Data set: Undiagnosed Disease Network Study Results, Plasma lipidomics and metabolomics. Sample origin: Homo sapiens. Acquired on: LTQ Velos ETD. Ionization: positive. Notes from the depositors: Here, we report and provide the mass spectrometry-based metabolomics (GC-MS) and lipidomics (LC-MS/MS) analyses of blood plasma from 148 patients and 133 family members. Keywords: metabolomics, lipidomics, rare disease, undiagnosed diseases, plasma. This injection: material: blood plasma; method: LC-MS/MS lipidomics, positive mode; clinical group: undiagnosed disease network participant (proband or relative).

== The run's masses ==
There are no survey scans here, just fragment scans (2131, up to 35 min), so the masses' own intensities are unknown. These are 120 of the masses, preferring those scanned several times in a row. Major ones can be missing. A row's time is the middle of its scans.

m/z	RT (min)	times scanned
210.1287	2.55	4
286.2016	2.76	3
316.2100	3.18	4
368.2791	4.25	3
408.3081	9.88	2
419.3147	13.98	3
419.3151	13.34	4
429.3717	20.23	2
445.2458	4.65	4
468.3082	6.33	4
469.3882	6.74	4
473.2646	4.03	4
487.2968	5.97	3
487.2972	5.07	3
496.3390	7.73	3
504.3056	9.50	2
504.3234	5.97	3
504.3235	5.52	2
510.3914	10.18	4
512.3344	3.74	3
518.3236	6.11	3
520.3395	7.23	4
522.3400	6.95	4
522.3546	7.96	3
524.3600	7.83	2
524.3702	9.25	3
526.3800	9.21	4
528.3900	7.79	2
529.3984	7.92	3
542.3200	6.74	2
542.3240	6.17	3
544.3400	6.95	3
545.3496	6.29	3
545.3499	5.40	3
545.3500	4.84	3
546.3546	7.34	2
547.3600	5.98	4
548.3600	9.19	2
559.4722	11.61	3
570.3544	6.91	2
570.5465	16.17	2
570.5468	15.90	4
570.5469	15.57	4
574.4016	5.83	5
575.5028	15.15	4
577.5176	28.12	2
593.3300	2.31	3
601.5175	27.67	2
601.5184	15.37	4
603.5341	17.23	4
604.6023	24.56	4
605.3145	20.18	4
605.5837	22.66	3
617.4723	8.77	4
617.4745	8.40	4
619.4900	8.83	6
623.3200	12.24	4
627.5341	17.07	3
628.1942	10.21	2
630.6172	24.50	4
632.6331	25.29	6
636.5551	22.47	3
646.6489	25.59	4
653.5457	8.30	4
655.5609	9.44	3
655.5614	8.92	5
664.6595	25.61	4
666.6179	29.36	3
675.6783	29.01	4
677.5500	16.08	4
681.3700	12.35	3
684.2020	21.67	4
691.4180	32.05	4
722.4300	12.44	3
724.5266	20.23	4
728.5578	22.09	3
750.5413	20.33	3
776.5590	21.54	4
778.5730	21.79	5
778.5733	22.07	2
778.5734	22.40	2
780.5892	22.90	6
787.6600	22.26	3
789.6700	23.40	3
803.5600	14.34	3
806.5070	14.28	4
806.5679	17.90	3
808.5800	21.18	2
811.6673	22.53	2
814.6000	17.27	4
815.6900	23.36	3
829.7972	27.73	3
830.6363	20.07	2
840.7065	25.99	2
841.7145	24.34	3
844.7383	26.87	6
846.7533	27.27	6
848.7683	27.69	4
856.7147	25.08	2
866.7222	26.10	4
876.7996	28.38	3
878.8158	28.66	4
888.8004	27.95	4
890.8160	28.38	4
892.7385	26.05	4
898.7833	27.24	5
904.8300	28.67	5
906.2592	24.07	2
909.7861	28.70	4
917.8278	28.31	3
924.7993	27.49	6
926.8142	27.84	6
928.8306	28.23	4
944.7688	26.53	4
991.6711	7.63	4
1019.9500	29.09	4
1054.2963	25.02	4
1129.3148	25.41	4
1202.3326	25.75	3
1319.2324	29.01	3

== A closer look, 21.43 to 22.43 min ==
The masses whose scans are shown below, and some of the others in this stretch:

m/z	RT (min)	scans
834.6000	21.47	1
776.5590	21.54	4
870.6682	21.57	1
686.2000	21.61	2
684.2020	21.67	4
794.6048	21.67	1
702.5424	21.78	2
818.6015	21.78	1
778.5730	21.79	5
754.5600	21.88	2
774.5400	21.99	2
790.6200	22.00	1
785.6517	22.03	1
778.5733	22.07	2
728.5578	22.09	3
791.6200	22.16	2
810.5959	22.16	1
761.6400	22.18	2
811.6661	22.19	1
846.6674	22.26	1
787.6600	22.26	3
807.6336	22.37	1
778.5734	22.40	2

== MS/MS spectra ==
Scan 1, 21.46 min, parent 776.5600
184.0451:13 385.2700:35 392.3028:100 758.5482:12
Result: Ion formula probably C45H79NO7P+.

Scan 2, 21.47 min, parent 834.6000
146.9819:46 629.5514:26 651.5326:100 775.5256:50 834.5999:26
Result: Ion formula probably C46H86NNaO8P+. Estimated probability 0.59. Likely class: Glycerophospholipids.
Fragment ions:
  146.9819 C2H5NaO4P+
  629.5514 C41H73O4+
  775.5256 C43H77NaO8P+ (C3H9N lost)
  834.5999 precursor

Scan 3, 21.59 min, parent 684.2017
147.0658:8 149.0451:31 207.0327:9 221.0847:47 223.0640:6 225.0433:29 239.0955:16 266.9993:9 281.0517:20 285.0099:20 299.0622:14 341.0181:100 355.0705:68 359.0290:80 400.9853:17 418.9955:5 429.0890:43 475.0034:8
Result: Fragments with one fitting formula: 149.0451 C5H9O5+, 147.0658 C6H11O4+.

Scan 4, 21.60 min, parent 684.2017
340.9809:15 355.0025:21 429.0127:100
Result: Reads as siloxane background ion. This scan alone may not settle the call. Estimated probability 0.93.

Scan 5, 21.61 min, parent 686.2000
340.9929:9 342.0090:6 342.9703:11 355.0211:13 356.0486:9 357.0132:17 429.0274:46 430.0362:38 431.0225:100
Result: Reads as siloxane background ion. This scan alone may not settle the call. Estimated probability 0.93.

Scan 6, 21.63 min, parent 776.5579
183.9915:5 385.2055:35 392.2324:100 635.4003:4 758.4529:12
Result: The ion is C45H79NO7P+. Estimated probability 0.97. Likely class: Glycerophospholipids. This scan alone may not settle the call.

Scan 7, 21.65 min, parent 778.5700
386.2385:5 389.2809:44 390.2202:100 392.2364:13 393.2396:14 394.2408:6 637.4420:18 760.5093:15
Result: The ion is C45H81NO7P+. Estimated probability 0.93. Likely class: Glycerophospholipids. This scan alone may not settle the call.
Fragment ions:
  389.2809 C21H42O4P+
  390.2202 C22H33NO3P+
  393.2396 C19H38O6P+

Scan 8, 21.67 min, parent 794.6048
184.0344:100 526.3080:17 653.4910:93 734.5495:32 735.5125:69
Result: Ion formula probably C46H85NO7P+. This scan alone may not settle the call.

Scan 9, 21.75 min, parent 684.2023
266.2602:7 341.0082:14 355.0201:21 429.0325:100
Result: Reads as siloxane background ion. This scan alone may not settle the call. Estimated probability 0.93.

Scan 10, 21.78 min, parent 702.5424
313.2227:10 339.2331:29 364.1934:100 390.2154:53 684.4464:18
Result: Ion formula probably C39H77NO7P+. This scan alone may not settle the call.

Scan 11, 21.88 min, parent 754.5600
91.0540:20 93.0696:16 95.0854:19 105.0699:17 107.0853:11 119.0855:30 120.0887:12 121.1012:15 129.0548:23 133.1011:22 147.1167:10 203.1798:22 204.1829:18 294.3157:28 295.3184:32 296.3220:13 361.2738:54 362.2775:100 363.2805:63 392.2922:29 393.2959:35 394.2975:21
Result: Fragments with one fitting formula: 147.1167 C11H15+, 133.1011 C10H13+, 129.0548 C6H9O3+, 121.1012 C9H13+, 119.0855 C9H11+, 107.0853 C8H11+, 105.0699 C8H9+, 95.0854 C7H11+, 93.0696 C7H9+, 91.0540 C7H7+. Possible markers: 91.0540 (benzyl or tropylium).

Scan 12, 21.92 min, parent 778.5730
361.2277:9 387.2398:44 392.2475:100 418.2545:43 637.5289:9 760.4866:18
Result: The ion is C45H81NO7P+. Estimated probability 0.97. Likely class: Glycerophospholipids. This scan alone may not settle the call.
Fragment ions:
  387.2398 C23H33NO4+•
  392.2475 C23H37O3P+•

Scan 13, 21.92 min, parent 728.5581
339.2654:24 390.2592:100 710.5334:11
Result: Ion formula probably C41H79NO7P+. This scan alone may not settle the call.

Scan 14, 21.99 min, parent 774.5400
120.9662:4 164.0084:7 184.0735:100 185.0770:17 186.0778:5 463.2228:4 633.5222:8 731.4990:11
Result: Ion formula probably C45H77NO7P+. This scan alone may not settle the call. Estimated probability 0.62.
Fragment ions:
  184.0735 C5H15NO4P+
  731.4990 C43H72O7P+ (C2H5N lost)

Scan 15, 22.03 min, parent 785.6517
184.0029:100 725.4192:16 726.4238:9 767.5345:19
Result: Ion formula probably C45H90N2O6P+. This scan alone may not settle the call.

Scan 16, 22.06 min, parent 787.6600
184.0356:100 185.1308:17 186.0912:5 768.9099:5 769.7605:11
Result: Ion formula probably C45H90N2O6P+. The selected precursor is its M+2 isotope peak.

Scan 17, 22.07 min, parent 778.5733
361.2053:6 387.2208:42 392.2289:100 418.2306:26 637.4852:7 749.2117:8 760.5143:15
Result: The ion is C45H81NO7P+. This scan alone may not settle the call.

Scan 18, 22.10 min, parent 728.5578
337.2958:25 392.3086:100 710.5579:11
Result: Ion formula probably C41H79NO7P+. This scan alone may not settle the call. Estimated probability 0.80.

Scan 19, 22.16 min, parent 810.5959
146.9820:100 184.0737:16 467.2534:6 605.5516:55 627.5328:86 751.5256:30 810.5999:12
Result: Ion formula probably C44H86NNaO8P+. This scan alone may not settle the call. Estimated probability 0.85.
Fragment ions:
  146.9820 C2H5NaO4P+
  467.2534 C23H41NaO6P+
  605.5516 C39H73O4+
  627.5328 C39H72NaO4+ (C5H14NO4P lost)
  751.5256 C41H77NaO8P+ (C3H9N lost)
  810.5999 precursor

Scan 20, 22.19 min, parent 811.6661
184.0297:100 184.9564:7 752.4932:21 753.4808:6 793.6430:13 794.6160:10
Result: Ion formula probably C47H92N2O6P+. This scan alone may not settle the call.

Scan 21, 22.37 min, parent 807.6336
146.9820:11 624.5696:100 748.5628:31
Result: A weak lead: SM 40:2;O2, C45H89N2O6P, [M+Na]+. Estimated probability 0.51.
Fragment ions:
  146.9820 C2H5NaO4P+
  624.5696 C40H75NNaO2+ (C5H14NO4P lost)
  748.5628 C42H80NNaO6P+ (C3H9N lost)

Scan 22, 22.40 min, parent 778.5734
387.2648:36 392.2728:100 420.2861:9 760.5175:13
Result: Ion formula probably C45H81NO7P+.

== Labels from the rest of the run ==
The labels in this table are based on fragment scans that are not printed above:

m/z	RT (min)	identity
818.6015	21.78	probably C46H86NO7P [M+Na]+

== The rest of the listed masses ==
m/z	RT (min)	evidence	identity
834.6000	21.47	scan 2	tentatively C46H86NNaO8P+
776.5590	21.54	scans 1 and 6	tentatively C45H79NO7P+
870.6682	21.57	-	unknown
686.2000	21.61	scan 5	probably a siloxane background ion
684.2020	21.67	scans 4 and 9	probably a siloxane background ion
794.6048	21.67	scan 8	tentatively C46H85NO7P+
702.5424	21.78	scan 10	tentatively C39H77NO7P+
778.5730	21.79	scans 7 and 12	probably C45H81NO7P+
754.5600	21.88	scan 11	unknown
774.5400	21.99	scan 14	tentatively C45H77NO7P+
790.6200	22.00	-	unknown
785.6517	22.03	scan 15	tentatively C45H90N2O6P+
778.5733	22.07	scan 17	probably C45H81NO7P+
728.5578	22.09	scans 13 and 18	tentatively C41H79NO7P+
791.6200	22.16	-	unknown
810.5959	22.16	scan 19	tentatively C44H86NNaO8P+
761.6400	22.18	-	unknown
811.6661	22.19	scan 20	tentatively C47H92N2O6P+
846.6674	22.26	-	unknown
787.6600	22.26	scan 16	perhaps an isotope peak of C45H90N2O6P+
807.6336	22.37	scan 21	tentatively SM 40:2;O2, C45H89N2O6P [M+Na]+
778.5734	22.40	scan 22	tentatively C45H81NO7P+